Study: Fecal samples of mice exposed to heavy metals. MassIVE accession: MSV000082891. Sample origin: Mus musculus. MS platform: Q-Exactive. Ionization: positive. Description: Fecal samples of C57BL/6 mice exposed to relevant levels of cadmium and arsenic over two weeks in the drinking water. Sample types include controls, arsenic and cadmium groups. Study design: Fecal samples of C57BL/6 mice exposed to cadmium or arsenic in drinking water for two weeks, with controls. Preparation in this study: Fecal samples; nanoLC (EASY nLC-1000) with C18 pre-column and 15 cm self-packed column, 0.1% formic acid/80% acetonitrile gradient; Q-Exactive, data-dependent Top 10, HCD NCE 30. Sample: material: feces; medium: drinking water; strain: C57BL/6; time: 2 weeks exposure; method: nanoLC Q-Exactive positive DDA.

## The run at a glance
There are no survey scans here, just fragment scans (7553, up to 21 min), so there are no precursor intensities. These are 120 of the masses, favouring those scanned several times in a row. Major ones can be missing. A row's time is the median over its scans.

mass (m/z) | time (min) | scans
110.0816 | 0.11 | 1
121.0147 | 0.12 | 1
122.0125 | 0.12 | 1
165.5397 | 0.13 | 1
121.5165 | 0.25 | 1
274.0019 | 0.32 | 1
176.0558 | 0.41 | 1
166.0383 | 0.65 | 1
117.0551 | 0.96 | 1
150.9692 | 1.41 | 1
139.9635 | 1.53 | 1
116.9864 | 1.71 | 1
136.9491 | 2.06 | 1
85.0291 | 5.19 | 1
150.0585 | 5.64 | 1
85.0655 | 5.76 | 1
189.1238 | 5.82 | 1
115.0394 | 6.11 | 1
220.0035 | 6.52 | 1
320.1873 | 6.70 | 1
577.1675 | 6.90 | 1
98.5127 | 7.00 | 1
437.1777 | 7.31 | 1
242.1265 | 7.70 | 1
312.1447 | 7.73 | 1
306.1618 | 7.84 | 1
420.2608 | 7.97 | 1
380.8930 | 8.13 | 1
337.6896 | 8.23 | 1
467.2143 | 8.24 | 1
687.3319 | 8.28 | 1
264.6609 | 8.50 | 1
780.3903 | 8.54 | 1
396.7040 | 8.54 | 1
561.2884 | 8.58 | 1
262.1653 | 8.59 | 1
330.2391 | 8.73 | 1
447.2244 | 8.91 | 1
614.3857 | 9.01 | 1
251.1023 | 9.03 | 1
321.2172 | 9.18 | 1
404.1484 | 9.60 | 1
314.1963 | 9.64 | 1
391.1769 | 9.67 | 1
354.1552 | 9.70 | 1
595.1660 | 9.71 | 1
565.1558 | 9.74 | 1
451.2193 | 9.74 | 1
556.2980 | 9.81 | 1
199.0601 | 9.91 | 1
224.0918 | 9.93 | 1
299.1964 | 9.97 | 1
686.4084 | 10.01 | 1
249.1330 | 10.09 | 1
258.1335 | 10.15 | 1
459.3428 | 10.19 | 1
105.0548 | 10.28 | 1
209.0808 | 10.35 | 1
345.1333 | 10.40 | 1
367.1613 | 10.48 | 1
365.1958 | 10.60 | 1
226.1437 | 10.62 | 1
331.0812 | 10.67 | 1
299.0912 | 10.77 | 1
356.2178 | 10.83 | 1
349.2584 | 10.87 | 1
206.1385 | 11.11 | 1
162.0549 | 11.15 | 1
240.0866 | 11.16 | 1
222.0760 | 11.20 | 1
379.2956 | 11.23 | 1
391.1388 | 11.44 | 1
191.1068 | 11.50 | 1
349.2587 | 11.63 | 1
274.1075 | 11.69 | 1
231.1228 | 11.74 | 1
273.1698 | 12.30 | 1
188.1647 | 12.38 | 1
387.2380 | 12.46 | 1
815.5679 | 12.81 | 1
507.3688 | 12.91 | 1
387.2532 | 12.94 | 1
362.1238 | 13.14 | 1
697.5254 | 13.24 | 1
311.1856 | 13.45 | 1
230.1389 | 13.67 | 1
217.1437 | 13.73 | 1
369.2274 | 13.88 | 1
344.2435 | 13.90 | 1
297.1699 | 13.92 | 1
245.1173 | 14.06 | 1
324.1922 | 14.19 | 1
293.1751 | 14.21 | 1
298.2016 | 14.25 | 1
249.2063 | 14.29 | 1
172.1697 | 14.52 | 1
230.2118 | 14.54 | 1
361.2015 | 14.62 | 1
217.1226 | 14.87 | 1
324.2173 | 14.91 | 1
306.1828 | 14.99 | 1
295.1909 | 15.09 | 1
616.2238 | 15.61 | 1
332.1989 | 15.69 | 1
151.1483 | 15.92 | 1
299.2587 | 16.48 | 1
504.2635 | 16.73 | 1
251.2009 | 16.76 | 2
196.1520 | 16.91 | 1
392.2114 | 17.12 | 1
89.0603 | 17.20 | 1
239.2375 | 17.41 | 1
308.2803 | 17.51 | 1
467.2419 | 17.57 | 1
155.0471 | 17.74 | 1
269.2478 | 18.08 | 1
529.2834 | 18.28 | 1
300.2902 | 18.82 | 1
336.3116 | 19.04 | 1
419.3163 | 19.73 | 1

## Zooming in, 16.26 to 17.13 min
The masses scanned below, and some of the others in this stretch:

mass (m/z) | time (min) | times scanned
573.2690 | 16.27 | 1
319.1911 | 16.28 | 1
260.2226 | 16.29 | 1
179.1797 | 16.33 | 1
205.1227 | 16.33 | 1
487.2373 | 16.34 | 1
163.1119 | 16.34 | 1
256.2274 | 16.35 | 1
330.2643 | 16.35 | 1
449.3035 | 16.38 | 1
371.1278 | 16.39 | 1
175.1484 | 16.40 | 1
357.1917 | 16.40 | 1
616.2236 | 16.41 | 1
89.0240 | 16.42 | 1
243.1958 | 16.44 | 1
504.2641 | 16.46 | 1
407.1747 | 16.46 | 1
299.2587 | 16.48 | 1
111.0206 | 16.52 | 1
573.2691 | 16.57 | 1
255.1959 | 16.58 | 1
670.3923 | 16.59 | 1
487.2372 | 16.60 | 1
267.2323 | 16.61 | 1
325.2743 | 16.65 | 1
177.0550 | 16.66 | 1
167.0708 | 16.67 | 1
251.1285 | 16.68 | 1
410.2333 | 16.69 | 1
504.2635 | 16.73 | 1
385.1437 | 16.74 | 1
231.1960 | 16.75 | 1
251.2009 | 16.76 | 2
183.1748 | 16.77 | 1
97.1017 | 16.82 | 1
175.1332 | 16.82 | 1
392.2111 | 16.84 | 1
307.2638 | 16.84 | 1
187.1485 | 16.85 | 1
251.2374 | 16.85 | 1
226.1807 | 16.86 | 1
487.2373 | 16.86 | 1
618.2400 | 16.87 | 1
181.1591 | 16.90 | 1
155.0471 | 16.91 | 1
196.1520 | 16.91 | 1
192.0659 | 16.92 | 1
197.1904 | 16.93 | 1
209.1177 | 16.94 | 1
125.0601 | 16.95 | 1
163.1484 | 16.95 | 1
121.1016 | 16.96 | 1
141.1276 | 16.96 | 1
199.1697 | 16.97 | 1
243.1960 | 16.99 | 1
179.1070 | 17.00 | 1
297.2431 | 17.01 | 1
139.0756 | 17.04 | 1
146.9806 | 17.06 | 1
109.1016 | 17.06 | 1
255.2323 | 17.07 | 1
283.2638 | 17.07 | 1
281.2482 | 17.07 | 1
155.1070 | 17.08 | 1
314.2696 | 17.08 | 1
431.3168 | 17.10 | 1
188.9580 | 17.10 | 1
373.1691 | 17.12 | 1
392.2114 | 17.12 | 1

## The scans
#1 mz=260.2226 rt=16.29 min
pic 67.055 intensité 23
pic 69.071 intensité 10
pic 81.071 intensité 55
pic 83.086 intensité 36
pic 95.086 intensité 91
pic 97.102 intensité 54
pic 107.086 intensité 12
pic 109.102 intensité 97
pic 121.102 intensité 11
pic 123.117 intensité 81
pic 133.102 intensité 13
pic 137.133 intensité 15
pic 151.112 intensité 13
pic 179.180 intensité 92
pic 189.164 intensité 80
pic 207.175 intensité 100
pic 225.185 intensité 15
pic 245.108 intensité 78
Likely formula C14H26O3 ([M+NH4]+, ion C14H30NO3+).
Peak assignments: m/z 225.185 C14H25O2+ (H2O + NH3 lost); m/z 207.175 C14H23O+ (2 H2O + NH3 lost); m/z 189.164 C14H21+; m/z 179.180 C13H23+; m/z 137.133 C10H17+; m/z 133.102 C10H13+; m/z 123.117 C9H15+; m/z 121.102 C9H13+; m/z 109.102 C8H13+; m/z 107.086 C8H11+; m/z 97.102 C7H13+; m/z 95.086 C7H11+; m/z 83.086 C6H11+; m/z 81.071 C6H9+; m/z 69.071 C5H9+; m/z 67.055 C5H7+

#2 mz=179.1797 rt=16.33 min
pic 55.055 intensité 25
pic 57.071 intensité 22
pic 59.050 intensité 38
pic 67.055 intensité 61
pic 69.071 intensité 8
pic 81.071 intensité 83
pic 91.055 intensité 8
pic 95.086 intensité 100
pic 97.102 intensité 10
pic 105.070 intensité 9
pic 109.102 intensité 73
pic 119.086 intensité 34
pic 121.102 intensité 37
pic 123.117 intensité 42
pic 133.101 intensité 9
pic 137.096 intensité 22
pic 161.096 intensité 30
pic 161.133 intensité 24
The ion is C13H23+.
Peak assignments: m/z 123.117 C9H15+ (C4H8 lost); m/z 121.102 C9H13+ (C4H10 lost); m/z 109.102 C8H13+ (C5H10 lost); m/z 97.102 C7H13+ (C6H10 lost); m/z 95.086 C7H11+ (C6H12 lost); m/z 81.071 C6H9+ (C7H14 lost); m/z 69.071 C5H9+; m/z 67.055 C5H7+; m/z 57.071 C4H9+; m/z 55.055 C4H7+

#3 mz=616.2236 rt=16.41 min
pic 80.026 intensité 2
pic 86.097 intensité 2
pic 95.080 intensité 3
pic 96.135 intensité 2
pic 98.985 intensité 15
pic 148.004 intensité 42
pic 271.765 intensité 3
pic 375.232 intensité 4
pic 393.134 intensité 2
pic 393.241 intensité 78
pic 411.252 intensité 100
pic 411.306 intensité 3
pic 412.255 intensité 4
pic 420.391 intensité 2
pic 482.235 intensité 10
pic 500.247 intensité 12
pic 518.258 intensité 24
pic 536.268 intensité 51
Likely formula C26H43NO10S2 ([M+Na]+, ion C26H43NNaO10S2+).
Peak assignments: m/z 536.268 C26H43NNaO7S+ (SO3 lost); m/z 518.258 C26H41NNaO6S+ (H2O4S lost); m/z 411.252 C24H36NaO4+
Chance of each structure for C26H43NO10S2 [M+Na]+: CC(CCC(=O)NCCS(=O)(=O)O)C1CCC2C3C(=O)CC4CC(OS(=O)(=O)O)CCC4(C)C3CC(O)C12C (in silico): 7%; CC(CCC(=O)NCCS(=O)(=O)O)C1CCC2C3C(OS(=O)(=O)O)CC4CC(=O)CCC4(C)C3CC(O)C12C (in silico): 4%; not listed: 89%

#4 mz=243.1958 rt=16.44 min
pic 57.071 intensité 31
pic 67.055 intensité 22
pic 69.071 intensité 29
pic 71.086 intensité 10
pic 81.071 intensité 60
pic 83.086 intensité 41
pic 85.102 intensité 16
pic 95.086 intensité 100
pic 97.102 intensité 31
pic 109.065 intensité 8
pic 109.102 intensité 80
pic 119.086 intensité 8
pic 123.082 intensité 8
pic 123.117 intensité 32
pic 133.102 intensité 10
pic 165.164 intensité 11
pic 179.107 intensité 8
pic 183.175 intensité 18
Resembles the [M+H-H2O]+ spectrum of 9,10-Dihydroxystearic acid (CCCCCCCCC(O)C(O)CCCCCCCC(=O)O, m/z 299.2581); the precursor differs by -C4H8. Ion formula C14H27O3+. The scaffold is a hypothesis.
Peak assignments: m/z 133.102 C10H13+; m/z 123.117 C9H15+; m/z 109.102 C8H13+; m/z 97.102 C7H13+; m/z 95.086 C7H11+; m/z 85.102 C6H13+; m/z 83.086 C6H11+; m/z 81.071 C6H9+; m/z 71.086 C5H11+; m/z 69.071 C5H9+; m/z 67.055 C5H7+; m/z 57.071 C4H9+

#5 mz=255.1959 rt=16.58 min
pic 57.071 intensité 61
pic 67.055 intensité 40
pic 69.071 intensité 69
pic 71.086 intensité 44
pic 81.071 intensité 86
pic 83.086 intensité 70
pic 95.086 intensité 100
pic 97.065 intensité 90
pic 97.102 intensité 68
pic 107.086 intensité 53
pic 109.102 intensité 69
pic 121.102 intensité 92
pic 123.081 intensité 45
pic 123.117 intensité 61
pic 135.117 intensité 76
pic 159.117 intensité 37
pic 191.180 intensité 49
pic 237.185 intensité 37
Level 3: related to the [M+H-H2O]+ ion of 8-hydroxy-8-(3-octyloxiran-2-yl)octanoic acid, CCCCCCCCC1OC1C(O)CCCCCCC(=O)O, with -C3H6 (-42.0470 Da). Ion formula C15H27O3+. The scaffold is a hypothesis.
Peak assignments: m/z 237.185 C15H25O2+ (H2O lost); m/z 191.180 C14H23+ (CH2O2 + H2O lost); m/z 159.117 C12H15+; m/z 135.117 C10H15+; m/z 123.117 C9H15+; m/z 123.081 C8H11O+; m/z 121.102 C9H13+; m/z 109.102 C8H13+; m/z 107.086 C8H11+; m/z 97.102 C7H13+; m/z 97.065 C6H9O+; m/z 95.086 C7H11+; m/z 83.086 C6H11+; m/z 81.071 C6H9+; m/z 71.086 C5H11+; m/z 69.071 C5H9+; m/z 67.055 C5H7+; m/z 57.071 C4H9+

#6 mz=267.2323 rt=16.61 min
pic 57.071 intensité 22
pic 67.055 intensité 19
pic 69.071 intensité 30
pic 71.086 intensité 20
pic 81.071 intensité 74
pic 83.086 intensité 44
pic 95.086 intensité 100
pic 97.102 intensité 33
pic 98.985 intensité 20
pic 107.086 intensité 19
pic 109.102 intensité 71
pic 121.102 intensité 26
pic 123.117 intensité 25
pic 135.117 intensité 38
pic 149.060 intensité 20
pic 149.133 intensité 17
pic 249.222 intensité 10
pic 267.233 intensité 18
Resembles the [M+H]+ spectrum of FA 18:1 (m/z 283.2632); the precursor differs by -CH4. Formula C17H30O2, [M+H]+. The link is tentative.
Peak assignments: m/z 267.233 C17H31O2+ precursor; m/z 249.222 C17H29O+ (H2O lost); m/z 149.133 C11H17+; m/z 135.117 C10H15+; m/z 123.117 C9H15+; m/z 121.102 C9H13+; m/z 109.102 C8H13+; m/z 107.086 C8H11+; m/z 97.102 C7H13+; m/z 95.086 C7H11+; m/z 83.086 C6H11+; m/z 81.071 C6H9+; m/z 71.086 C5H11+; m/z 69.071 C5H9+; m/z 67.055 C5H7+; m/z 57.071 C4H9+

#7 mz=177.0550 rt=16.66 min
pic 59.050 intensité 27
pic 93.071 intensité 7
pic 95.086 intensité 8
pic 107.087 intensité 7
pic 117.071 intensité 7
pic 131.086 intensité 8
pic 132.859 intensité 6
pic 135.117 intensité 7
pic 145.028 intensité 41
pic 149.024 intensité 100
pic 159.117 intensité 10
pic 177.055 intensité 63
Best ion formula, uncertain: C10H9O3+.
Peak assignments: m/z 177.055 C10H9O3+ precursor; m/z 149.024 C8H5O3+ (C2H4 lost); m/z 145.028 C9H5O2+ (CH4O lost); m/z 93.071 C7H9+ (C3O3 lost)

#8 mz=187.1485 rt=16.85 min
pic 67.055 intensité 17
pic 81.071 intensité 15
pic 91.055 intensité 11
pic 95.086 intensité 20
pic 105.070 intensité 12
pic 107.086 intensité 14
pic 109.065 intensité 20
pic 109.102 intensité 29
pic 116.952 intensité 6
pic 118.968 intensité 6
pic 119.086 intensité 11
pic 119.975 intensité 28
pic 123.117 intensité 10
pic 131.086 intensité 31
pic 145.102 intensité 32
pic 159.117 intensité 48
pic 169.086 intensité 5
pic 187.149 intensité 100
The ion is C14H19+.
Peak assignments: m/z 187.149 C14H19+ precursor; m/z 159.117 C12H15+ (C2H4 lost); m/z 145.102 C11H13+ (C3H6 lost); m/z 131.086 C10H11+ (C4H8 lost); m/z 123.117 C9H15+ (C5H4 lost); m/z 119.086 C9H11+ (C5H8 lost); m/z 109.102 C8H13+ (C6H6 lost); m/z 107.086 C8H11+ (C6H8 lost); m/z 105.070 C8H9+ (C6H10 lost); m/z 95.086 C7H11+ (C7H8 lost); m/z 91.055 C7H7+ (C7H12 lost); m/z 81.071 C6H9+; m/z 67.055 C5H7+

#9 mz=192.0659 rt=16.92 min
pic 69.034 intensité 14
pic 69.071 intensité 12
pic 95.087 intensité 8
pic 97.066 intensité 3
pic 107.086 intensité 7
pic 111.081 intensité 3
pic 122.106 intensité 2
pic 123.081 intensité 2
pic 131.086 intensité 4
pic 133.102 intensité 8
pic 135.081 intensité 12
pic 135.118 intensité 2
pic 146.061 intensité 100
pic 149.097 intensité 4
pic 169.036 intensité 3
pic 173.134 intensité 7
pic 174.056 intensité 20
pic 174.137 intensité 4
Likely formula C10H9NO3 ([M+H]+, ion C10H10NO3+).
Peak assignments: m/z 174.056 C10H8NO2+ (H2O lost); m/z 146.061 C9H8NO+ (CH2O2 lost); m/z 69.034 C4H5O+
Chance of each structure for C10H9NO3 [M+H]+: (2-oxo-2,3-dihydro-1H-indol-3-yl)acetic acid, O=C(O)CC1C(O)=Nc2ccccc21: 7%; 2-(2-hydroxy-1H-indol-5-yl)acetic acid, O=C(O)Cc1ccc2[nH]c(O)cc2c1: 5%; not listed: 88%

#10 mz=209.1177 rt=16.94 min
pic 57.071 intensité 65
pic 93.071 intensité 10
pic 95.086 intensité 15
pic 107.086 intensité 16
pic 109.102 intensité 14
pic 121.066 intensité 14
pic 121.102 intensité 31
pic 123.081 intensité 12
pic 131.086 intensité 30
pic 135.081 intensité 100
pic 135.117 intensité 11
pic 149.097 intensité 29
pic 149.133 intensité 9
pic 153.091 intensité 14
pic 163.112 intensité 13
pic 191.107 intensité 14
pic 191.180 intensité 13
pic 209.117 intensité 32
The ion is C12H17O3+.
Peak assignments: m/z 209.117 C12H17O3+ precursor; m/z 163.112 C11H15O+ (CH2O2 lost); m/z 153.091 C9H13O2+ (C3H4O lost); m/z 149.097 C10H13O+ (C2H4O2 lost); m/z 135.117 C10H15+ (C2H2O3 lost); m/z 135.081 C9H11O+ (C3H6O2 lost); m/z 131.086 C10H11+ (C2H6O3 lost); m/z 123.081 C8H11O+ (C4H6O2 lost); m/z 121.102 C9H13+ (C3H4O3 lost); m/z 121.066 C8H9O+ (C4H8O2 lost); m/z 109.102 C8H13+; m/z 107.086 C8H11+; m/z 95.086 C7H11+; m/z 93.071 C7H9+; m/z 57.071 C4H9+

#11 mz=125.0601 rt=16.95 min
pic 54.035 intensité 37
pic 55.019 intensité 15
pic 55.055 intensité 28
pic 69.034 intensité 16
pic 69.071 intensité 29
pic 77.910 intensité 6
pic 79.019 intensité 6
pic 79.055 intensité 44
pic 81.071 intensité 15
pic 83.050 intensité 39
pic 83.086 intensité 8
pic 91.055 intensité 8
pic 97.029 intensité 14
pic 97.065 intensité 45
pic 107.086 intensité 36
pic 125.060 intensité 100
The ion is C7H9O2+.
Peak assignments: m/z 125.060 C7H9O2+ precursor; m/z 97.065 C6H9O+ (CO lost); m/z 97.029 C5H5O2+ (C2H4 lost); m/z 83.050 C5H7O+ (C2H2O lost); m/z 81.071 C6H9+ (CO2 lost); m/z 79.055 C6H7+ (CH2O2 lost); m/z 79.019 C5H3O+ (C2H6O lost); m/z 69.071 C5H9+ (C2O2 lost); m/z 69.034 C4H5O+ (C3H4O lost); m/z 55.055 C4H7+ (C3H2O2 lost); m/z 55.019 C3H3O+ (C4H6O lost)

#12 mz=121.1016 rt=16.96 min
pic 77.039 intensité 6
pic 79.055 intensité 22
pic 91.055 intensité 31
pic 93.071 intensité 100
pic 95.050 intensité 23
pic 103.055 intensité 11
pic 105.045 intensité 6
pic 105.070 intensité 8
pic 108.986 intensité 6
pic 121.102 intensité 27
The ion is C9H13+.
Peak assignments: m/z 121.102 C9H13+ precursor; m/z 105.070 C8H9+ (CH4 lost); m/z 93.071 C7H9+ (C2H4 lost); m/z 91.055 C7H7+ (C2H6 lost); m/z 79.055 C6H7+ (C3H6 lost); m/z 77.039 C6H5+ (C3H8 lost)
Chance of each structure for C9H14O [M+H-H2O]+: 2-methylocta-3,5,7-trien-2-ol, C=CC=CC=CC(C)(C)O: 6%; nona-3,5,7-trien-2-ol, CC=CC=CC=CC(C)O: 6%; 2,6-dimethylhept-5-en-3-yn-2-ol, CC(C)=CC#CC(C)(C)O: 4%; not listed: 84%

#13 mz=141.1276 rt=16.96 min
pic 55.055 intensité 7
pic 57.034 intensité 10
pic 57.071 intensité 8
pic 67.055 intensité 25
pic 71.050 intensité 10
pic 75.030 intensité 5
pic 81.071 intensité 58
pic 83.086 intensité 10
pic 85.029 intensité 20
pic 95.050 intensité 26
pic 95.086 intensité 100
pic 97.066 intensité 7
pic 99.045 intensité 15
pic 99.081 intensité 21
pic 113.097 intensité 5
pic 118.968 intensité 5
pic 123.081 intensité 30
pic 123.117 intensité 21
Likely formula C9H16O ([M+H]+, ion C9H17O+).
Peak assignments: m/z 123.117 C9H15+ (H2O lost); m/z 113.097 C7H13O+ (C2H4 lost); m/z 99.081 C6H11O+ (C3H6 lost); m/z 97.066 C6H9O+ (C3H8 lost); m/z 95.086 C7H11+ (C2H6O lost); m/z 83.086 C6H11+ (C3H6O lost); m/z 81.071 C6H9+ (C3H8O lost); m/z 71.050 C4H7O+ (C5H10 lost); m/z 67.055 C5H7+ (C4H10O lost); m/z 57.071 C4H9+ (C5H8O lost); m/z 57.034 C3H5O+ (C6H12 lost); m/z 55.055 C4H7+ (C5H10O lost)

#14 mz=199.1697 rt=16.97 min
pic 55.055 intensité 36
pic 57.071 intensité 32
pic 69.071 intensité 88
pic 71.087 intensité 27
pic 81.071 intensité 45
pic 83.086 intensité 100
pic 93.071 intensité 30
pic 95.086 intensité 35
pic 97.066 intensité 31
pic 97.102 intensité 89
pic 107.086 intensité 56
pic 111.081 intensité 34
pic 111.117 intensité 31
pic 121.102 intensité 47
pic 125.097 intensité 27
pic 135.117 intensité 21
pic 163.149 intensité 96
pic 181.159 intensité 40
Likely formula C12H22O2 ([M+H]+, ion C12H23O2+).
Peak assignments: m/z 181.159 C12H21O+ (H2O lost); m/z 163.149 C12H19+ (2 H2O lost); m/z 135.117 C10H15+; m/z 125.097 C8H13O+ (C4H10O lost); m/z 121.102 C9H13+; m/z 111.117 C8H15+ (C4H8O2 lost); m/z 111.081 C7H11O+ (C5H12O lost); m/z 107.086 C8H11+; m/z 97.102 C7H13+; m/z 97.066 C6H9O+; m/z 95.086 C7H11+; m/z 93.071 C7H9+; m/z 83.086 C6H11+; m/z 81.071 C6H9+; m/z 71.087 C5H11+; m/z 69.071 C5H9+; m/z 57.071 C4H9+; m/z 55.055 C4H7+
Chance of each structure for C12H22O2 [M+H]+: 5-Dodecanolide, CCCCCCCC1CCCC(=O)O1: 6%; oct-7-enyl 2-methylpropanoate, C=CCCCCCCOC(=O)C(C)C: 4%; not listed: 90%

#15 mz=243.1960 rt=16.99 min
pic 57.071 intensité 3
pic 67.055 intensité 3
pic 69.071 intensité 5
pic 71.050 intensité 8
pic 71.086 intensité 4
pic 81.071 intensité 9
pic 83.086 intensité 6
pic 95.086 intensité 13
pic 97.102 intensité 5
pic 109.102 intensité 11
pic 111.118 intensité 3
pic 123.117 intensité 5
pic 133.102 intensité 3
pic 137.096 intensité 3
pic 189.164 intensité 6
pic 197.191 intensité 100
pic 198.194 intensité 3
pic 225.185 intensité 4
The ion is C14H27O3+. Another ion of the same compound would help confirm this.
Peak assignments: m/z 197.191 C13H25O+ (CH2O2 lost); m/z 189.164 C14H21+ (3 H2O lost); m/z 123.117 C9H15+; m/z 109.102 C8H13+; m/z 97.102 C7H13+; m/z 95.086 C7H11+; m/z 83.086 C6H11+; m/z 81.071 C6H9+; m/z 71.086 C5H11+; m/z 71.050 C4H7O+; m/z 69.071 C5H9+

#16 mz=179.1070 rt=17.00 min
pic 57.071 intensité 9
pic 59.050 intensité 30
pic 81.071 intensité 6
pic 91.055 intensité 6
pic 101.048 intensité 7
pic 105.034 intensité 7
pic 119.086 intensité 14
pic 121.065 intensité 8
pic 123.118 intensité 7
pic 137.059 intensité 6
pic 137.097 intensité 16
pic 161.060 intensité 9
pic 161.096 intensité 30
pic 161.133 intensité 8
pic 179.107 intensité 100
The ion is C11H15O2+.
Peak assignments: m/z 179.107 C11H15O2+ precursor; m/z 161.096 C11H13O+ (H2O lost); m/z 137.097 C9H13O+ (C2H2O lost); m/z 123.118 C9H15+ (C2O2 lost); m/z 121.065 C8H9O+ (C3H6O lost); m/z 119.086 C9H11+ (C2H4O2 lost); m/z 105.034 C7H5O+ (C4H10O lost); m/z 91.055 C7H7+ (C4H8O2 lost); m/z 81.071 C6H9+ (C5H6O2 lost); m/z 59.050 C3H7O+; m/z 57.071 C4H9+

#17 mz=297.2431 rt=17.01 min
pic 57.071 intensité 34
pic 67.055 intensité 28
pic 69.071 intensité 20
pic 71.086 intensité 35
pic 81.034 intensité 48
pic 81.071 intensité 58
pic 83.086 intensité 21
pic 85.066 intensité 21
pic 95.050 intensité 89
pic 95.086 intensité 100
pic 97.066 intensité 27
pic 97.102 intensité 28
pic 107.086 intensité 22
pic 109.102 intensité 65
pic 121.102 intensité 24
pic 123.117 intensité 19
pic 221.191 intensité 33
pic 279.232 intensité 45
The ion is C18H33O3+.
Peak assignments: m/z 279.232 C18H31O2+ (H2O lost); m/z 221.191 C15H25O+ (C3H8O2 lost); m/z 123.117 C9H15+; m/z 121.102 C9H13+; m/z 109.102 C8H13+; m/z 107.086 C8H11+; m/z 97.102 C7H13+; m/z 97.066 C6H9O+; m/z 95.086 C7H11+; m/z 95.050 C6H7O+; m/z 85.066 C5H9O+; m/z 83.086 C6H11+; m/z 81.071 C6H9+; m/z 81.034 C5H5O+; m/z 71.086 C5H11+; m/z 69.071 C5H9+; m/z 67.055 C5H7+; m/z 57.071 C4H9+

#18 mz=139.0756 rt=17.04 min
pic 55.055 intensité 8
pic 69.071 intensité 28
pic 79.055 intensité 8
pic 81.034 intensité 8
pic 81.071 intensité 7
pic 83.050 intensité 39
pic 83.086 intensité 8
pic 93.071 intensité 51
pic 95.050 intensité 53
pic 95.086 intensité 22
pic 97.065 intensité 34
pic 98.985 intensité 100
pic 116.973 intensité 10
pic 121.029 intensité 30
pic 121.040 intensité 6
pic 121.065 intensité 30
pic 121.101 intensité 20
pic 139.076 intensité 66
Likely formula C8H10O2 ([M+H]+, ion C8H11O2+).
Peak assignments: m/z 139.076 C8H11O2+ precursor; m/z 121.065 C8H9O+ (H2O lost); m/z 97.065 C6H9O+ (C2H2O lost); m/z 95.086 C7H11+ (CO2 lost); m/z 95.050 C6H7O+ (C2H4O lost); m/z 93.071 C7H9+ (CH2O2 lost); m/z 83.086 C6H11+ (C2O2 lost); m/z 83.050 C5H7O+ (C3H4O lost); m/z 81.071 C6H9+ (C2H2O2 lost); m/z 81.034 C5H5O+ (C3H6O lost); m/z 79.055 C6H7+ (C2H4O2 lost); m/z 69.071 C5H9+ (C3H2O2 lost); m/z 55.055 C4H7+ (C4H4O2 lost)
Chance of each structure for C8H10O2 [M+H]+: 4-Hydroxyphenylethanol, OCCc1ccc(O)cc1: 22%; 4-[(1S)-1-hydroxyethyl]phenol, CC(O)c1ccc(O)cc1: 8%; OCC(O)c1ccccc1: 4%; Anisyl alcohol, COc1ccc(CO)cc1: 4%; not listed: 62%

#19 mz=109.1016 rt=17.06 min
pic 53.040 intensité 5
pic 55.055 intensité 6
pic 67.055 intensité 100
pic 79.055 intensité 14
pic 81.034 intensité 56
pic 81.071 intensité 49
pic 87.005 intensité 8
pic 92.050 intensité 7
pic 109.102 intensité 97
The ion is C8H13+.
Peak assignments: m/z 109.102 C8H13+ precursor; m/z 81.071 C6H9+ (C2H4 lost); m/z 79.055 C6H7+ (C2H6 lost); m/z 67.055 C5H7+ (C3H6 lost); m/z 55.055 C4H7+ (C4H6 lost); m/z 53.040 C4H5+ (C4H8 lost)

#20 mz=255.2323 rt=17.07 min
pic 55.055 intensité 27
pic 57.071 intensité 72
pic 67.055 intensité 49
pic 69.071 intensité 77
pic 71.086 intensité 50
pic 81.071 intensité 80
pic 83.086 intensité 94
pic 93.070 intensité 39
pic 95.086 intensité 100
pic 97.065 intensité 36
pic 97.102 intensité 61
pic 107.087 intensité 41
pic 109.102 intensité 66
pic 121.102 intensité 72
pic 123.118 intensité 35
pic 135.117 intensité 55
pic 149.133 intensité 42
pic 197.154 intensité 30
The ion is C16H31O2+.
Peak assignments: m/z 197.154 C12H21O2+ (C4H10 lost); m/z 135.117 C10H15+; m/z 123.118 C9H15+; m/z 121.102 C9H13+; m/z 109.102 C8H13+; m/z 107.087 C8H11+; m/z 97.102 C7H13+; m/z 97.065 C6H9O+; m/z 95.086 C7H11+; m/z 93.070 C7H9+; m/z 83.086 C6H11+; m/z 81.071 C6H9+; m/z 71.086 C5H11+; m/z 69.071 C5H9+; m/z 67.055 C5H7+; m/z 57.071 C4H9+; m/z 55.055 C4H7+

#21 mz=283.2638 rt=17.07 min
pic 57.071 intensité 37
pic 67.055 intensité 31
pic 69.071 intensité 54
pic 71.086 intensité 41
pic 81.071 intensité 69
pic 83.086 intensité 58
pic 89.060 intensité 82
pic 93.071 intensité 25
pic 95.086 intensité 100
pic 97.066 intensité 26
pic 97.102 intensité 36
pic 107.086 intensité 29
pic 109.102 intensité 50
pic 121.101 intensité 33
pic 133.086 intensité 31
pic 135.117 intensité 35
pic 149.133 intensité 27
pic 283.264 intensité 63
Likely formula C18H34O2 ([M+H]+, ion C18H35O2+).
Peak assignments: m/z 283.264 C18H35O2+ precursor; m/z 149.133 C11H17+; m/z 135.117 C10H15+; m/z 121.101 C9H13+; m/z 109.102 C8H13+; m/z 107.086 C8H11+; m/z 97.102 C7H13+; m/z 97.066 C6H9O+; m/z 95.086 C7H11+; m/z 93.071 C7H9+; m/z 83.086 C6H11+; m/z 81.071 C6H9+; m/z 71.086 C5H11+; m/z 69.071 C5H9+; m/z 67.055 C5H7+; m/z 57.071 C4H9+

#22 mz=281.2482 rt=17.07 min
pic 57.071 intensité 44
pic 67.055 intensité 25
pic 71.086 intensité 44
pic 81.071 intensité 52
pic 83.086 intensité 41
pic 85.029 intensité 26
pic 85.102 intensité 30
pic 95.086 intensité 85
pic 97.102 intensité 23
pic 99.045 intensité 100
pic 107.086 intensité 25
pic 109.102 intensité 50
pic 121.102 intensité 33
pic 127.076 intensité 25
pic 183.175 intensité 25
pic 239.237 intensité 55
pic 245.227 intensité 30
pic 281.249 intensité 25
The ion is C18H33O2+.
Peak assignments: m/z 281.249 C18H33O2+ precursor; m/z 245.227 C18H29+ (2 H2O lost); m/z 239.237 C16H31O+ (C2H2O lost); m/z 183.175 C12H23O+ (C6H10O lost); m/z 127.076 C7H11O2+; m/z 121.102 C9H13+; m/z 109.102 C8H13+; m/z 107.086 C8H11+; m/z 99.045 C5H7O2+; m/z 97.102 C7H13+; m/z 95.086 C7H11+; m/z 85.102 C6H13+; m/z 85.029 C4H5O2+; m/z 83.086 C6H11+; m/z 81.071 C6H9+; m/z 71.086 C5H11+; m/z 67.055 C5H7+; m/z 57.071 C4H9+
Chance of each structure for C18H32O2 [M+H]+: octadec-9-ene-2,5-dione, CCCCCCCCC=CCCCC(=O)CCC(C)=O: 6%; not listed: 94%

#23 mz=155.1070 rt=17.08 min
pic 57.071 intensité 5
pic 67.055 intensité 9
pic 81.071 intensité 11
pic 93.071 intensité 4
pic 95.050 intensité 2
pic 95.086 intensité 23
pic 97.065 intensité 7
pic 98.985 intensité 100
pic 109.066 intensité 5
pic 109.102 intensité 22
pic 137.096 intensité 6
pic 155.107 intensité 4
Likely formula C9H14O2 ([M+H]+, ion C9H15O2+). Some main peaks are unassigned, so the spectrum may be mixed.

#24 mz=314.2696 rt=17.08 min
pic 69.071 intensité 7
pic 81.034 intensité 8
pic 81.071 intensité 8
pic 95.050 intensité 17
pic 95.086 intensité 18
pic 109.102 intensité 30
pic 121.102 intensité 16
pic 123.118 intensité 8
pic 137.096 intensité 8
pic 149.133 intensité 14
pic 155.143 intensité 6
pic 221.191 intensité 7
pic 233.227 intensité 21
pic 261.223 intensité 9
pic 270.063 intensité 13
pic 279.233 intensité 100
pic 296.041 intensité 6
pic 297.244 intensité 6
The ion is C18H36NO3+.
Peak assignments: m/z 297.244 C18H33O3+ (NH3 lost); m/z 279.233 C18H31O2+ (H2O + NH3 lost); m/z 261.223 C18H29O+ (2 H2O + NH3 lost); m/z 233.227 C17H29+; m/z 221.191 C15H25O+; m/z 149.133 C11H17+; m/z 137.096 C9H13O+; m/z 123.118 C9H15+; m/z 121.102 C9H13+; m/z 109.102 C8H13+; m/z 95.086 C7H11+; m/z 95.050 C6H7O+; m/z 81.071 C6H9+; m/z 81.034 C5H5O+; m/z 69.071 C5H9+

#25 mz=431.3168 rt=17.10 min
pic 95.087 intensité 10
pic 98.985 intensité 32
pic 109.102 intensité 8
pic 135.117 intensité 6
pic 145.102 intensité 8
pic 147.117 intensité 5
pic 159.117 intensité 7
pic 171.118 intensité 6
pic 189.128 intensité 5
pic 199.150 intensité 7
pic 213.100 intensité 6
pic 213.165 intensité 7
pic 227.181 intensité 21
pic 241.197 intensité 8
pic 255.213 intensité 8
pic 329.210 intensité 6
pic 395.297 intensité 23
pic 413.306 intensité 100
[M+H-2H2O]+ of C27H46O6; a weak lead is CC(CCCC(CO)C(=O)O)C1CCC2C3C(O)CC4CC(O)CCC4(C)C3CC(O)C12C or something close to it. Likely class: Steroids and steroid derivatives.
Peak assignments: m/z 413.306 C27H41O3+ (H2O lost); m/z 395.297 C27H39O2+ (2 H2O lost); m/z 255.213 C19H27+; m/z 241.197 C18H25+; m/z 227.181 C17H23+; m/z 213.165 C16H21+; m/z 199.150 C15H19+; m/z 189.128 C13H17O+; m/z 171.118 C13H15+; m/z 159.117 C12H15+; m/z 147.117 C11H15+; m/z 145.102 C11H13+; m/z 135.117 C10H15+; m/z 109.102 C8H13+; m/z 95.087 C7H11+
Chance of each structure: CC(CCCC(CO)C(=O)O)C1CCC2C3C(O)CC4CC(O)CCC4(C)C3CC(O)C12C as [M+H-2H2O]+: 7%; CC(=CCCC(C)C1CCC2C3C(O)CC4CC(O)CCC4(C)C3CC(O)C12C)C(=O)O as [M+H-H2O]+: 3%; not listed: 90%

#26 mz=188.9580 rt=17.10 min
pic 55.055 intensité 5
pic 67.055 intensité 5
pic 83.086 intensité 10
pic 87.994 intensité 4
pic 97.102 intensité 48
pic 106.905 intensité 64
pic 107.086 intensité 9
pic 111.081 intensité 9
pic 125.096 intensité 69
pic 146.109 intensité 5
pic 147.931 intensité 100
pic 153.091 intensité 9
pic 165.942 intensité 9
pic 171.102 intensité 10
Likely inorganic or metal-containing ion.

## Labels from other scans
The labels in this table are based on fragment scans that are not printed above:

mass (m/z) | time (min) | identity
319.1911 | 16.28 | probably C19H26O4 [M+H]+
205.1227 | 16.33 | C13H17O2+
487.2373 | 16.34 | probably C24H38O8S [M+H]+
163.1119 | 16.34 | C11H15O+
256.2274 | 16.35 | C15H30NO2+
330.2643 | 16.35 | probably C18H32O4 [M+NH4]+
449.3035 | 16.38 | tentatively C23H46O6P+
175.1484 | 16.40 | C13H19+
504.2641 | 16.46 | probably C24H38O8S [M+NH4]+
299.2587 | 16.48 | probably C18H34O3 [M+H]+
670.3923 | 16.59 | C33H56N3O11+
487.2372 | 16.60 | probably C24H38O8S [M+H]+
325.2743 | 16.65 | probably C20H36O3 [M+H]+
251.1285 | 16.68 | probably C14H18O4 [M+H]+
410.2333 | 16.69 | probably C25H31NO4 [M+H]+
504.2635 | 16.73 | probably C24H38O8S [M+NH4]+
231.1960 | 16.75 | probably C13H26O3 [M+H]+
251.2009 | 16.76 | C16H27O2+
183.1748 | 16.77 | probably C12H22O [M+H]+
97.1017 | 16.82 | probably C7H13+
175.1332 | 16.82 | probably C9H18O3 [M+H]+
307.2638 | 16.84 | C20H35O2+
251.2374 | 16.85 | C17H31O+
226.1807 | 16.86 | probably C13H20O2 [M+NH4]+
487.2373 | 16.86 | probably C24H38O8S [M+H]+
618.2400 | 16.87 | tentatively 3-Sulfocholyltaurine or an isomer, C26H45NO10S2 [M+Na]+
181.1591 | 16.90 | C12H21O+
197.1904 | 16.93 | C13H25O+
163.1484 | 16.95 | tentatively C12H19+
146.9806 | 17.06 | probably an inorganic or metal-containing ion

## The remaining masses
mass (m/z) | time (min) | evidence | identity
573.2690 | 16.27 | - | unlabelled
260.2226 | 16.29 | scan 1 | probably C14H26O3 [M+NH4]+
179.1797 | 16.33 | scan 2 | C13H23+
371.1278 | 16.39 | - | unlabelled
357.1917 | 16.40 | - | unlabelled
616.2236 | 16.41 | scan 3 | probably C26H43NO10S2 [M+Na]+
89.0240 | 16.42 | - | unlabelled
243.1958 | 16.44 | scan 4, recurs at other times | C14H27O3+ (perhaps background, or a peak's tail)
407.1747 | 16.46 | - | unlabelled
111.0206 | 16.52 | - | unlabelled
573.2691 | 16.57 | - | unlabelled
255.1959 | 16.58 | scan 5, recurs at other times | C15H27O3+ (perhaps background, or a peak's tail)
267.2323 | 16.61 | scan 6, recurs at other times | probably C17H30O2 [M+H]+ (perhaps background, or a peak's tail)
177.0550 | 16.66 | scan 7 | tentatively C10H9O3+
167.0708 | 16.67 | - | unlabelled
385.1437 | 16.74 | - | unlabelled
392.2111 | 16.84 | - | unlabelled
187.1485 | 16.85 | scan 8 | C14H19+
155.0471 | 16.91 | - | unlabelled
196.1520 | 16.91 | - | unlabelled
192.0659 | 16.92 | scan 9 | probably C10H9NO3 [M+H]+
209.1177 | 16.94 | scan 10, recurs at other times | C12H17O3+ (perhaps background, or a peak's tail)
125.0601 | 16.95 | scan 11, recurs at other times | C7H9O2+ (perhaps background, or a peak's tail)
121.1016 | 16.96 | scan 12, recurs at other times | C9H13+ (perhaps background, or a peak's tail)
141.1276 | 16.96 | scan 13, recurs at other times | probably C9H16O [M+H]+ (perhaps background, or a peak's tail)
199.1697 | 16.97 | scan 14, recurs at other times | probably C12H22O2 [M+H]+ (perhaps background, or a peak's tail)
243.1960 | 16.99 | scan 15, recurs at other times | probably C14H27O3+ (perhaps background, or a peak's tail)
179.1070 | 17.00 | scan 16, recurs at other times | C11H15O2+ (perhaps background, or a peak's tail)
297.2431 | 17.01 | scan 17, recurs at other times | C18H33O3+ (perhaps background, or a peak's tail)
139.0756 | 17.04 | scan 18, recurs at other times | probably C8H10O2 [M+H]+ (perhaps background, or a peak's tail)
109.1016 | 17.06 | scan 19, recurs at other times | C8H13+ (perhaps background, or a peak's tail)
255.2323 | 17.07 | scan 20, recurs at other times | C16H31O2+ (perhaps background, or a peak's tail)
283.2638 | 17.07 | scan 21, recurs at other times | probably C18H34O2 [M+H]+ (perhaps background, or a peak's tail)
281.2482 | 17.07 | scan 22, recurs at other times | C18H33O2+ (perhaps background, or a peak's tail)
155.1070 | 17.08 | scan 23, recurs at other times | probably C9H14O2 [M+H]+ (the spectrum may be mixed) (perhaps background, or a peak's tail)
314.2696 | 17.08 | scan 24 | C18H36NO3+
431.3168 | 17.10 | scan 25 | tentatively CC(CCCC(CO)C(=O)O)C1CCC2C3C(O)CC4CC(O)CCC4(C)C3CC(O)C12C or an isomer, C27H46O6 [M+H-2H2O]+
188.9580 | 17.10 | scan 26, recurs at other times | probably an inorganic or metal-containing ion (perhaps background, or a peak's tail)
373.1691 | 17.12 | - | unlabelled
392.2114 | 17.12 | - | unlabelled